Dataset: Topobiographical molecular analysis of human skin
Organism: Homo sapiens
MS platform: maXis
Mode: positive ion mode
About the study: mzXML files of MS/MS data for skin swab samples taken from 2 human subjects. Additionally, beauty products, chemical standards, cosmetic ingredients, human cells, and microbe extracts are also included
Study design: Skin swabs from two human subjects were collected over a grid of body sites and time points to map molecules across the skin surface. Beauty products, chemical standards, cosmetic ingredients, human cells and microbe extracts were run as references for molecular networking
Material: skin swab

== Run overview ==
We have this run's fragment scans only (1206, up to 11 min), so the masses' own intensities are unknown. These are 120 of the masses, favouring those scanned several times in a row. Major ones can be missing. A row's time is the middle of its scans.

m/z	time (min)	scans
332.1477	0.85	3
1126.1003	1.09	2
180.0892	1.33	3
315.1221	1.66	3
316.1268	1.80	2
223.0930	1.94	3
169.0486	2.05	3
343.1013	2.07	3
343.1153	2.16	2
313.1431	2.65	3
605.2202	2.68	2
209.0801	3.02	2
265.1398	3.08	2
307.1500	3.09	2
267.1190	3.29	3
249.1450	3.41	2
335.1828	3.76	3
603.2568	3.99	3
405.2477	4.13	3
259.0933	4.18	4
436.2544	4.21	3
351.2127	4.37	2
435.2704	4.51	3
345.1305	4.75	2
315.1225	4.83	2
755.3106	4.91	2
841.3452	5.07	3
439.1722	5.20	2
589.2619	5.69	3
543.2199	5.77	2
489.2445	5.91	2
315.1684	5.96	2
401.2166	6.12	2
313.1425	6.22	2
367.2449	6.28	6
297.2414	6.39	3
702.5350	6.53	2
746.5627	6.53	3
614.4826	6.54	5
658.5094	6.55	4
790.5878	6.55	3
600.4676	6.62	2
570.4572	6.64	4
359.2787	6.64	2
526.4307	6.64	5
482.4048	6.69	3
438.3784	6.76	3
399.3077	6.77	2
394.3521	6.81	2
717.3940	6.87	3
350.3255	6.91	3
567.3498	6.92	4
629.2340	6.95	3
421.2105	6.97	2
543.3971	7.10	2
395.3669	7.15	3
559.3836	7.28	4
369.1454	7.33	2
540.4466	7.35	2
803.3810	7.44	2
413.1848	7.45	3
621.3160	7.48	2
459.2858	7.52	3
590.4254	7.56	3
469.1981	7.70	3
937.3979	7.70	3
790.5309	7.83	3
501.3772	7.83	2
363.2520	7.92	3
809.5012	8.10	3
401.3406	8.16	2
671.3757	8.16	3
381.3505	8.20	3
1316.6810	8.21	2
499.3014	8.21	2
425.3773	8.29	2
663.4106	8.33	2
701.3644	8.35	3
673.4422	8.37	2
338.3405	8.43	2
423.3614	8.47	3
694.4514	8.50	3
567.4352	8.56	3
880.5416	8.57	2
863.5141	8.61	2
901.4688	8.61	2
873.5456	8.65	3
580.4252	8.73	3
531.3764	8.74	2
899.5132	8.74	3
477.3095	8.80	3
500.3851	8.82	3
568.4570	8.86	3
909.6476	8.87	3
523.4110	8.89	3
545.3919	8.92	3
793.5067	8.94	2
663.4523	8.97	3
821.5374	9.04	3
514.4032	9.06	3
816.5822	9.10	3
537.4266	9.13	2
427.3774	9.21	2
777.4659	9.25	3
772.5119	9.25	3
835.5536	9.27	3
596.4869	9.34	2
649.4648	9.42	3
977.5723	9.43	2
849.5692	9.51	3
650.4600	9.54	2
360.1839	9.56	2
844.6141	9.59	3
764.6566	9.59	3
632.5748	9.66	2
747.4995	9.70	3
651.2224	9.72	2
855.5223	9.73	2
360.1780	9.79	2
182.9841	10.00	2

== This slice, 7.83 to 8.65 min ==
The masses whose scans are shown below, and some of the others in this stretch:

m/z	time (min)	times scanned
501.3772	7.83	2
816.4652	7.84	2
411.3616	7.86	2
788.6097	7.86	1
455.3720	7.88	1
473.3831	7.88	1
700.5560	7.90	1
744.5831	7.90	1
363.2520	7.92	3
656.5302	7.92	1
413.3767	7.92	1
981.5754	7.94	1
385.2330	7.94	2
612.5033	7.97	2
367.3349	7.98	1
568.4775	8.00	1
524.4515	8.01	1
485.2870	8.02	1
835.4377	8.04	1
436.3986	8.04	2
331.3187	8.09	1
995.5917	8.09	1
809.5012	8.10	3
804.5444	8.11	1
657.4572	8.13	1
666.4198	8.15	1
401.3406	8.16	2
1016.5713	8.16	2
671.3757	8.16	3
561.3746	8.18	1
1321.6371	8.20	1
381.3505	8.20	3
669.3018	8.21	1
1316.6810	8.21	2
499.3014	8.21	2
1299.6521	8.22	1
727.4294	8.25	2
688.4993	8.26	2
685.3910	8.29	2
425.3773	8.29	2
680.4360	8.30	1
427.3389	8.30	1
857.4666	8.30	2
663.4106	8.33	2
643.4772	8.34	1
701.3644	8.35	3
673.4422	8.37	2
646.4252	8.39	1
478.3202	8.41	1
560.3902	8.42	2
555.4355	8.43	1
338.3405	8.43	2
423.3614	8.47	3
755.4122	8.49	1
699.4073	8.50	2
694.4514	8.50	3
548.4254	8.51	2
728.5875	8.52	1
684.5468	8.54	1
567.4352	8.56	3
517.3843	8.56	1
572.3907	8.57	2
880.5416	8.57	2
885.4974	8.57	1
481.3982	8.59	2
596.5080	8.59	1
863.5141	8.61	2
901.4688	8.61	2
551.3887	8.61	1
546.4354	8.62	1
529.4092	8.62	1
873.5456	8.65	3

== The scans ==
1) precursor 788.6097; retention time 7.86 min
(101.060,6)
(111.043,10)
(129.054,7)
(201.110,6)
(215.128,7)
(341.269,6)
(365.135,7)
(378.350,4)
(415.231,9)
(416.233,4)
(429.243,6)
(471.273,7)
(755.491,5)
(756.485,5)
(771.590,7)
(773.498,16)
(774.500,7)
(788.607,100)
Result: Ion formula probably C40H86NO13+. A better scan would help confirm this.

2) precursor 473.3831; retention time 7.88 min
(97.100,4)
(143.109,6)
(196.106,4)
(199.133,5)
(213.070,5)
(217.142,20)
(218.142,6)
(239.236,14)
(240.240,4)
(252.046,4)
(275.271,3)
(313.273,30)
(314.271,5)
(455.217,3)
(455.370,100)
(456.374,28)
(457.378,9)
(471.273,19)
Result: Ion formula probably C27H53O6+.
Peak formulas, by exact mass:
  199.133 C11H19O3+
  217.142 C11H21O4+
  239.236 C16H31O+
  313.273 C19H37O3+
  455.370 C27H51O5+

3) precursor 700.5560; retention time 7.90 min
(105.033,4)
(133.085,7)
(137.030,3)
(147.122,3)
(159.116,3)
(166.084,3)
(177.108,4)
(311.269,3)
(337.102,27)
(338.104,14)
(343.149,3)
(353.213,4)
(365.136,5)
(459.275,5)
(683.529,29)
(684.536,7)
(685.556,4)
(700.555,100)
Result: Ion formula probably C36H78NO11+. A better scan would help confirm this.

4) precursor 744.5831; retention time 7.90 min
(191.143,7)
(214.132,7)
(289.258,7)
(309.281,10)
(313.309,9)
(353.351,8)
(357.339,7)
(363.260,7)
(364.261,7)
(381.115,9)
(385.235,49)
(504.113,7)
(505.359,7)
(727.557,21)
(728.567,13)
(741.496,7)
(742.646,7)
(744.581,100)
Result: Ion formula probably C38H82NO12+. A better scan would help confirm this.

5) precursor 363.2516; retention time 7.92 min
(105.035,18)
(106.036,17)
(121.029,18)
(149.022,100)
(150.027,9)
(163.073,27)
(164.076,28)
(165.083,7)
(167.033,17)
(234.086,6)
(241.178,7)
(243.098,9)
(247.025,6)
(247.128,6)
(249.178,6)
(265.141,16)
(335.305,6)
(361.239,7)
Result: C22H35O4+; most likely C22H34O4 as [M+H]+. No structure assigned. (p = 0.97).
Peak formulas, by exact mass:
  121.029 C7H5O2+
  149.022 C8H5O3+
  163.073 C10H11O2+
  167.033 C8H7O4+
  241.178 C14H25O3+
  265.141 C15H21O4+
Ranked candidates for C22H34O4 [M+H]+:
  0.09 diheptyl benzene-1,4-dicarboxylate, CCCCCCCOC(=O)c1ccc(C(=O)OCCCCCCC)cc1
  0.05 bis(5-methylhexyl) benzene-1,4-dicarboxylate, CC(C)CCCCOC(=O)c1ccc(C(=O)OCCCCC(C)C)cc1
  0.05 Diheptyl phthalate, CCCCCCCOC(=O)c1ccccc1C(=O)OCCCCCCC
  0.05 bis(2,4-dimethylpentan-3-yl) benzene-1,4-dicarboxylate, CC(C)C(OC(=O)c1ccc(C(=O)OC(C(C)C)C(C)C)cc1)C(C)C
  0.03 bis(2-methylhexyl) benzene-1,4-dicarboxylate, CCCCC(C)COC(=O)c1ccc(C(=O)OCC(C)CCCC)cc1
  0.73 something else

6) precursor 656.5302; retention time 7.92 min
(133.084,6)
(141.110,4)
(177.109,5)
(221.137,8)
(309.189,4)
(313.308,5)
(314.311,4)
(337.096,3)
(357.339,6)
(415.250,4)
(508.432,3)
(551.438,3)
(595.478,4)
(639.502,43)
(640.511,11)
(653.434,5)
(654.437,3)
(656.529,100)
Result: Ion formula probably C34H74NO10+. Another ion of the same compound would help confirm this. (p = 0.62).
Peak formulas, by exact mass:
  309.189 C14H29O7+
  313.308 C20H41O2+
  415.250 C18H39O10+
  508.432 C31H58NO4+
  595.478 C32H67O9+
  639.502 C34H71O10+
  656.529 precursor

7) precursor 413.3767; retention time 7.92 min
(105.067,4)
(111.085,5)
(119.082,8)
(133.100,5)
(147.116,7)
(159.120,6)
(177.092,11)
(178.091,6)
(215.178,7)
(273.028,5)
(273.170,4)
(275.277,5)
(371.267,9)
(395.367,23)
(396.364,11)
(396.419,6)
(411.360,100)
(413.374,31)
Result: Ion formula probably C29H49O+.

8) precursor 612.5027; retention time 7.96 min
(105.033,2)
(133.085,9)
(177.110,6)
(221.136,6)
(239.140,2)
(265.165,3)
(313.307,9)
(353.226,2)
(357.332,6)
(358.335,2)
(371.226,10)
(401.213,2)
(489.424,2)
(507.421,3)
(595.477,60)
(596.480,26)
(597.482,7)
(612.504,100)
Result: Tentatively CCCCCCCCCCCCCCCCOCCOCCOCCOCCOCCOCCOCCOCCO or a related isomer (C32H66O9, [M+NH4]+). (p = 0.55).
Peak formulas, by exact mass:
  265.165 C12H25O6+
  313.307 C20H41O2+
  371.226 C16H35O9+
  507.421 C28H59O7+
  595.477 C32H67O9+
  612.504 precursor

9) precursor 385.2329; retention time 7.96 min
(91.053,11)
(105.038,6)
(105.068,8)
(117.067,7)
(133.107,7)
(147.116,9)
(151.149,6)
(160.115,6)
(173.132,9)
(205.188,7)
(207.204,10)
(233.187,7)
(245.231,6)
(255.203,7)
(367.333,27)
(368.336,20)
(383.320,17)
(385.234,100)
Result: Elutes with scan 5, and the two masses fit one molecule, C22H34O4, as [M+H]+ there and [M+Na]+ here. The ion is then C22H34NaO4+.

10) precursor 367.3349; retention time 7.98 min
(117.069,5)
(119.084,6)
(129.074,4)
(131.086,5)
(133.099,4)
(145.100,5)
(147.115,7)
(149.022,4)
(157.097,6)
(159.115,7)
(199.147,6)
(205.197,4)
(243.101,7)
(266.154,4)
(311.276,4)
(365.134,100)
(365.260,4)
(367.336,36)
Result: Ion formula probably C27H43+. A better scan would help confirm this. Some main peaks are unassigned, so the spectrum may be mixed.

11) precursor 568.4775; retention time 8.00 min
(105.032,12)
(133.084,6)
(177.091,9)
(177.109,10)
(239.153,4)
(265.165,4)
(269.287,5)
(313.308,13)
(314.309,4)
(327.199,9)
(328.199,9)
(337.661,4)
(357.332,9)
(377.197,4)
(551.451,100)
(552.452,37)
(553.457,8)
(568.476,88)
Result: Tentatively CCCCCCCCCCCCCCCCOCCOCCOCCOCCOCCOCCOCCO or a related isomer (C30H62O8, [M+NH4]+). (p = 0.52).
Peak formulas, by exact mass:
  105.032 C7H5O+
  177.091 C11H13O2+
  327.199 C14H31O8+
  551.451 C30H63O8+
  568.476 precursor

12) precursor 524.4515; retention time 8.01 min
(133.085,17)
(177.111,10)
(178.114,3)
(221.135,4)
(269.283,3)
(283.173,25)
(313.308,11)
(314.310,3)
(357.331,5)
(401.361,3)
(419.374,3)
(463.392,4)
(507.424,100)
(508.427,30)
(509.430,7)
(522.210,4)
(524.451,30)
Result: Tentatively CCCCCCCCCCCCCCCCOCCOCCOCCOCCOCCOCCO or a related isomer (C28H58O7, [M+NH4]+). (p = 0.51).
Peak formulas, by exact mass:
  283.173 C12H27O7+
  507.424 C28H59O7+
  524.451 precursor

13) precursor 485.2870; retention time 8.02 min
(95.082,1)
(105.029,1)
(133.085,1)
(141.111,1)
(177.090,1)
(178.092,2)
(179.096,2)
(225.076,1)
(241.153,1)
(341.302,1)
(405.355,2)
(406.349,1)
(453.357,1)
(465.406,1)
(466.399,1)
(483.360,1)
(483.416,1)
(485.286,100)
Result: The ion is C27H42NaO6+. Another ion of the same compound would help confirm this.

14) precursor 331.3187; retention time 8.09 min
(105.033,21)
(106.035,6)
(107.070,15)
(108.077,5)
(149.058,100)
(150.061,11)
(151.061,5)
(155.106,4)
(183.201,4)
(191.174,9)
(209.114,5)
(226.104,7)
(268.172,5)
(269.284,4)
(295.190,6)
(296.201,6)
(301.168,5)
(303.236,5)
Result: Ion formula probably C20H43O3+. A better scan would help confirm this.

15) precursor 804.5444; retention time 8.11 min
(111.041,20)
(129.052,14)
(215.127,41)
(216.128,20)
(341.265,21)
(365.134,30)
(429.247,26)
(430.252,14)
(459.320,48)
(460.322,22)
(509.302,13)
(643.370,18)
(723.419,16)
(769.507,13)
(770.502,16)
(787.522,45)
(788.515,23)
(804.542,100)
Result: Ion formula probably C42H78NO13+. (p = 0.65).
Peak formulas, by exact mass:
  129.052 C6H9O3+
  215.127 C11H19O4+
  341.265 C20H37O4+
  429.247 C22H37O8+
  769.507 C42H73O12+
  770.502 C41H72NO12+
  787.522 C42H75O13+
  788.515 C41H74NO13+
  804.542 precursor

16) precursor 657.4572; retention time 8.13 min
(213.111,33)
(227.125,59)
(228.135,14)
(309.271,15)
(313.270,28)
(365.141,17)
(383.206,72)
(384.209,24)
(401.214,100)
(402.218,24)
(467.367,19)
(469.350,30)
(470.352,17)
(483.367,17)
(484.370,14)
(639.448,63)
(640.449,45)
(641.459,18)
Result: Ion formula probably C36H65O10+.
Peak formulas, by exact mass:
  213.111 C11H17O4+
  227.125 C12H19O4+
  313.270 C19H37O3+
  365.141 C15H25O10+
  383.206 C20H31O7+
  401.214 C20H33O8+
  467.367 C28H51O5+
  469.350 C27H49O6+
  483.367 C28H51O6+
  639.448 C36H63O9+

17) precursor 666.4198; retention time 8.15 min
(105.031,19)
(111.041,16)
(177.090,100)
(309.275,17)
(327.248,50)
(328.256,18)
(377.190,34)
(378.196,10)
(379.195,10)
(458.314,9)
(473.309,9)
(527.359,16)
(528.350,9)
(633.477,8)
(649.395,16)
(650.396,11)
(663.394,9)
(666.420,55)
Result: C36H60NO10+; most likely C36H56O10 as [M+NH4]+. No structure assigned. (p = 0.79).
Peak formulas, by exact mass:
  177.090 C11H13O2+
  309.275 C20H37O2+
  327.248 C19H35O4+
  377.190 C21H29O6+
  473.309 C25H45O8+
  527.359 C29H51O8+
  528.350 C28H50NO8+
  649.395 C36H57O10+
  666.420 precursor

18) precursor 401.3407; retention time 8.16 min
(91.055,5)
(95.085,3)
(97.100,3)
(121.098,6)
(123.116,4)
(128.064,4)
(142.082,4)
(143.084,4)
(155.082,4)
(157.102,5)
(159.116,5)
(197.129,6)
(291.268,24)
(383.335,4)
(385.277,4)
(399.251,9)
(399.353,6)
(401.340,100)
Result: Ion formula probably C27H45O2+.

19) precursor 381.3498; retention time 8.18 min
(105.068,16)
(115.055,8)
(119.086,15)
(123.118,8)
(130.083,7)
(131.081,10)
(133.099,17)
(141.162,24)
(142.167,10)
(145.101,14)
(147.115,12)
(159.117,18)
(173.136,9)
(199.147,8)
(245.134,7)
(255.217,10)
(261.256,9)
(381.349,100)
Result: Ion formula probably C28H45+. A better scan would help confirm this. (p = 0.77).
Peak formulas, by exact mass:
  105.068 C8H9+
  115.055 C9H7+
  119.086 C9H11+
  133.099 C10H13+
  141.162 C10H21+
  145.101 C11H13+
  147.115 C11H15+
  159.117 C12H15+
  199.147 C15H19+
  261.256 C19H33+
  381.349 precursor
Ranked candidates for C28H44 [M+H]+:
  0.10 C=C(CCC(C)C1CCC2C3CC=C4C=CCCC4(C)C3CCC12C)C(C)C
  0.04 CC(C)C(C)CCC(C)C1CCC2C3C=CC4=CC=CCC4(C)C3CCC12C
  0.03 CC(C)CCCC(C)C1CCC2C3=CC=C4C=CCCC4(C)C3(C)CCC21C
  0.83 something else

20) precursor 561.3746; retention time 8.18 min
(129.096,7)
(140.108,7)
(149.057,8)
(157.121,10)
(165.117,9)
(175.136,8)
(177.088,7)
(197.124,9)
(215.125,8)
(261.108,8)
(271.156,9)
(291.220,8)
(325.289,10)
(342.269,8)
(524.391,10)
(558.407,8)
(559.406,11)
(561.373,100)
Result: Ion formula probably C31H54NaO7+. Another ion of the same compound would help confirm this.

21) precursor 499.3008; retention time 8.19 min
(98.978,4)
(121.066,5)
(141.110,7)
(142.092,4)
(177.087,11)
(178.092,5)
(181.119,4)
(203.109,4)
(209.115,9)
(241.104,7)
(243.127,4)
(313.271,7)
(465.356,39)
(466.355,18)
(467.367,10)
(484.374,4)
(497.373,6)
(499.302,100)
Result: The ion is C28H44NaO6+. Another ion of the same compound would help confirm this.

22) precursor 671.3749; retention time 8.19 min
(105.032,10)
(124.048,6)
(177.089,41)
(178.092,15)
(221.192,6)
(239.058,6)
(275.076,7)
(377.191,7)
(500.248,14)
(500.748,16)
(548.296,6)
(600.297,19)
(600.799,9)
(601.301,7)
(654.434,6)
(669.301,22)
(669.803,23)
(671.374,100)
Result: Appears at about the same time as scan 17, and together they fit one molecule, C36H56O10, as [M+NH4]+ there and [M+Na]+ here. The ion is then C36H56NaO10+.

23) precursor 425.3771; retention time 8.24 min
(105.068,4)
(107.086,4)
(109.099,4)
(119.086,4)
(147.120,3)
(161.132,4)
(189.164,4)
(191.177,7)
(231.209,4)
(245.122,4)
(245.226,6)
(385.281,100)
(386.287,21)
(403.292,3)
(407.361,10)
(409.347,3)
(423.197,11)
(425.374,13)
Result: Ion formula probably C30H49O+. A better scan would help confirm this. Some main peaks are unassigned, so the spectrum may be mixed.

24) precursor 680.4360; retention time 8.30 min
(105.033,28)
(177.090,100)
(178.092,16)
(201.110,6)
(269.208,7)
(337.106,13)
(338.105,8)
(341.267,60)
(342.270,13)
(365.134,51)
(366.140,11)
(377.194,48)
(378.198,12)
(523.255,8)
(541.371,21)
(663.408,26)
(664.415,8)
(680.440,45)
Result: C37H62NO10+; most likely C37H58O10 as [M+NH4]+. No structure assigned. (p = 0.83).
Peak formulas, by exact mass:
  105.033 C7H5O+
  177.090 C11H13O2+
  201.110 C10H17O4+
  269.208 C16H29O3+
  337.106 C20H17O5+
  338.105 C12H20NO10+
  341.267 C20H37O4+
  377.194 C21H29O6+
  523.255 C27H39O10+
  541.371 C30H53O8+
  663.408 C37H59O10+
  680.440 precursor

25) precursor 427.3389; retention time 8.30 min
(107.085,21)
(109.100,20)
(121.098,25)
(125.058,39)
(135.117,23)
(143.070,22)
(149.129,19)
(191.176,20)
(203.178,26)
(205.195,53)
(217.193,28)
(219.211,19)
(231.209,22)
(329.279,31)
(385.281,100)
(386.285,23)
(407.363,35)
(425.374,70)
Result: Ion formula probably C25H47O5+. Another ion of the same compound would help confirm this. (p = 0.84).
Peak formulas, by exact mass:
  107.085 C8H11+
  109.100 C8H13+
  125.058 C7H9O2+
  135.117 C10H15+
  143.070 C7H11O3+
  191.176 C14H23+
  203.178 C15H23+
  205.195 C15H25+
  217.193 C16H25+
  219.211 C16H27+
  231.209 C17H27+
  329.279 C23H37O+

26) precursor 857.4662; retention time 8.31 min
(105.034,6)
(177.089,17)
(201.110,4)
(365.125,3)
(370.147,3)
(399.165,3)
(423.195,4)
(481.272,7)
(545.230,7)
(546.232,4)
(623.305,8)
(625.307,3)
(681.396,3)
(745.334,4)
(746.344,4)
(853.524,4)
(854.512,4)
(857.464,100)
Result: C45H70NaO14+; most likely C45H70O14 as [M+Na]+. No structure assigned. Another ion of the same compound would help confirm this. (p = 0.70).
Peak formulas, by exact mass:
  105.034 C7H5O+
  745.334 C37H54NaO14+
  857.464 precursor

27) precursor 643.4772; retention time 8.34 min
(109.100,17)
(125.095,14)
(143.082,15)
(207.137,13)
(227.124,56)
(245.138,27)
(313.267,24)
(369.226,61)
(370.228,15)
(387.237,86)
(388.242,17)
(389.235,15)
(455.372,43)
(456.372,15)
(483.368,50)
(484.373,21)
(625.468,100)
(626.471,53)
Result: Ion formula probably C36H67O9+.
Peak formulas, by exact mass:
  109.100 C8H13+
  125.095 C8H13O+
  207.137 C13H19O2+
  227.124 C12H19O4+
  245.138 C12H21O5+
  369.226 C20H33O6+
  387.237 C20H35O7+
  455.372 C27H51O5+
  483.368 C28H51O6+
  625.468 C36H65O8+

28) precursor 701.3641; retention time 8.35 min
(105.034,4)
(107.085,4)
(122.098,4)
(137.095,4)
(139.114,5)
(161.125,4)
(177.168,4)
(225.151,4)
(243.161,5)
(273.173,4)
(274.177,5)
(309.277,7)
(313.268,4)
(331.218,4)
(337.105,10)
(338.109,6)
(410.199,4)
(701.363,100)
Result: Appears at about the same time as scan 24, and together they fit one molecule, C37H58O10, as [M+NH4]+ there and [M+K]+ here. The ion is then C37H58KO10+.

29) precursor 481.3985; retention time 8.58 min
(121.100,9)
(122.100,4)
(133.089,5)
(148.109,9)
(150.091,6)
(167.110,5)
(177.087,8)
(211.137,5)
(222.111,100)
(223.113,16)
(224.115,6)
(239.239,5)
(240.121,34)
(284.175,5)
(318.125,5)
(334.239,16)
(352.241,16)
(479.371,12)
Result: C28H53N2O4+; most likely C28H49NO4 as [M+NH4]+. No structure assigned. A better scan would help confirm this. (p = 0.79).
Peak formulas, by exact mass:
  121.100 C9H13+
  150.091 C9H12NO+
  177.087 C6H13N2O4+
  222.111 C12H16NO3+
  240.121 C12H18NO4+

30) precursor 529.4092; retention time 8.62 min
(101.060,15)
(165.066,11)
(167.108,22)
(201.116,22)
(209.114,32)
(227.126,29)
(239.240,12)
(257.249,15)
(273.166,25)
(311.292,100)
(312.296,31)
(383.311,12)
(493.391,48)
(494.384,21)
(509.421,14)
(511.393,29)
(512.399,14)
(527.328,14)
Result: C30H57O7+; most likely C30H56O7 as [M+H]+. No structure assigned. A better scan would help confirm this. (p = 0.88).
Peak formulas, by exact mass:
  101.060 C5H9O2+
  209.114 C12H17O3+
  227.126 C12H19O4+
  257.249 C16H33O2+
  273.166 C14H25O5+
  311.292 C20H39O2+
  383.311 C23H43O4+
  493.391 C30H53O5+
  511.393 C30H55O6+

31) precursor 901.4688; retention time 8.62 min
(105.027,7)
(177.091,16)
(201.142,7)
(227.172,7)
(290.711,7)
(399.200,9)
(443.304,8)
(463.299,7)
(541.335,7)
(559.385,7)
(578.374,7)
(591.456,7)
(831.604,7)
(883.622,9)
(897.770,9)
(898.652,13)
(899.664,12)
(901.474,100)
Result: Ion formula probably C47H74KO14+. Another ion of the same compound would help confirm this.

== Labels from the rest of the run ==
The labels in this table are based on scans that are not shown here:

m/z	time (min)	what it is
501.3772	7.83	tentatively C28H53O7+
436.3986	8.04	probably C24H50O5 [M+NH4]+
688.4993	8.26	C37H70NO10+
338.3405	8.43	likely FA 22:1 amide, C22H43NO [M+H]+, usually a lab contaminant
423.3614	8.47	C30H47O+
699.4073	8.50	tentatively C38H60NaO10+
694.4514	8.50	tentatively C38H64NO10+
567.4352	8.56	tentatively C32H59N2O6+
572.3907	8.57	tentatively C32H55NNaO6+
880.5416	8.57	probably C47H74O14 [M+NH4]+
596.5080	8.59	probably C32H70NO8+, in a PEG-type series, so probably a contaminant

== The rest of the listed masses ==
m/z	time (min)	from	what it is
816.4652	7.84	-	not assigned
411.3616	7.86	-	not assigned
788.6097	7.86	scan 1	tentatively C40H86NO13+, in a PEG-type series, so probably a contaminant
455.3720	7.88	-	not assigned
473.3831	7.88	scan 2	tentatively C27H53O6+
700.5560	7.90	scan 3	tentatively C36H78NO11+, in a PEG-type series, so probably a contaminant
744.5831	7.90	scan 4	tentatively C38H82NO12+, in a PEG-type series, so probably a contaminant
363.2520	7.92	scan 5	probably C22H34O4 [M+H]+
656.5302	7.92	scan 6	tentatively C34H74NO10+, in a PEG-type series, so probably a contaminant
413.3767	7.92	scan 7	tentatively C29H49O+
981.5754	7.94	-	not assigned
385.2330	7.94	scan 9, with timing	probably [M+Na]+ of the molecule that gives 363.2520 (C22H34O4)
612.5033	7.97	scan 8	tentatively CCCCCCCCCCCCCCCCOCCOCCOCCOCCOCCOCCOCCOCCO or an isomer, C32H66O9 [M+NH4]+, usually a lab contaminant
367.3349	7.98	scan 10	tentatively C27H43+ (the spectrum may be mixed)
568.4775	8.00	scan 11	tentatively CCCCCCCCCCCCCCCCOCCOCCOCCOCCOCCOCCOCCO or an isomer, C30H62O8 [M+NH4]+, usually a lab contaminant
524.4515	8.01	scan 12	tentatively CCCCCCCCCCCCCCCCOCCOCCOCCOCCOCCOCCO or an isomer, C28H58O7 [M+NH4]+, usually a lab contaminant
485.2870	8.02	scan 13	probably C27H42NaO6+
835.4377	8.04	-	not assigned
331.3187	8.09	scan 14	tentatively C20H43O3+
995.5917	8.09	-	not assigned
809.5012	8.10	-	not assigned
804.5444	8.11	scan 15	tentatively C42H78NO13+
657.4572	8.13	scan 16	tentatively C36H65O10+
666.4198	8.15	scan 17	probably C36H56O10 [M+NH4]+
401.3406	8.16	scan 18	tentatively C27H45O2+
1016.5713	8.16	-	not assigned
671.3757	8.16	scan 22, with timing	probably [M+Na]+ of the molecule that gives 666.4198 (C36H56O10)
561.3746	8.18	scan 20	tentatively C31H54NaO7+
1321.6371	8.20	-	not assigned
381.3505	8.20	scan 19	tentatively C28H45+
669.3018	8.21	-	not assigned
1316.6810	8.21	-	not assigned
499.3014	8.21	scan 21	probably C28H44NaO6+
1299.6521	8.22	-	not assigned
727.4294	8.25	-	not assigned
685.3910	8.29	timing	probably [M+Na]+ of the molecule that gives 680.4360 (C37H58O10)
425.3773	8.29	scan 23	tentatively C30H49O+ (the spectrum may be mixed)
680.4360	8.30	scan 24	probably C37H58O10 [M+NH4]+
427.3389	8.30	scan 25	tentatively C25H47O5+
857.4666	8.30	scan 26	probably C45H70O14 [M+Na]+
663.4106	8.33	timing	probably [M+H]+ of the molecule that gives 680.4360 (C37H58O10)
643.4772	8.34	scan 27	tentatively C36H67O9+
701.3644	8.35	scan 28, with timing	probably [M+K]+ of the molecule that gives 680.4360 (C37H58O10)
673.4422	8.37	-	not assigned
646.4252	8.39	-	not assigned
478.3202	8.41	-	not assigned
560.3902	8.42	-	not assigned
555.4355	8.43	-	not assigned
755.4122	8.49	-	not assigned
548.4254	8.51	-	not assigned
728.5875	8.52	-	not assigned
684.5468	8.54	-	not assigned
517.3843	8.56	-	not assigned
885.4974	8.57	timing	probably [M+Na]+ of the molecule that gives 880.5416 (C47H74O14)
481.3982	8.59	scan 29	probably C28H49NO4 [M+NH4]+
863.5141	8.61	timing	probably [M+H]+ of the molecule that gives 880.5416 (C47H74O14)
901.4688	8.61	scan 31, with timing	probably [M+K]+ of the molecule that gives 880.5416 (C47H74O14)
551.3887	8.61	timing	probably [M+Na]+ of the molecule that gives 529.4092 (C30H56O7)
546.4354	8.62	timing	probably [M+NH4]+ of the molecule that gives 529.4092 (C30H56O7)
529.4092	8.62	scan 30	probably C30H56O7 [M+H]+
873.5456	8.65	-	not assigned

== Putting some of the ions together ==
- At 7.92 min, 2 masses probably come from one molecule, C22H34O4: 363.2520 [M+H]+ and 385.2330 [M+Na]+.
- At 8.15 min, 2 masses probably come from one molecule, C36H56O10: 666.4198 [M+NH4]+ and 671.3757 [M+Na]+.
- At 8.30 min, 4 masses probably come from one molecule, C37H58O10: 680.4360 [M+NH4]+, 663.4106 [M+H]+, 685.3910 [M+Na]+ and 701.3644 [M+K]+.
- At 8.57 min, 4 masses probably come from one molecule, C47H74O14: 880.5416 [M+NH4]+, 863.5141 [M+H]+, 885.4974 [M+Na]+ and 901.4688 [M+K]+.
- At 8.62 min, 3 masses probably come from one molecule, C30H56O7: 529.4092 [M+H]+, 551.3887 [M+Na]+ and 546.4354 [M+NH4]+.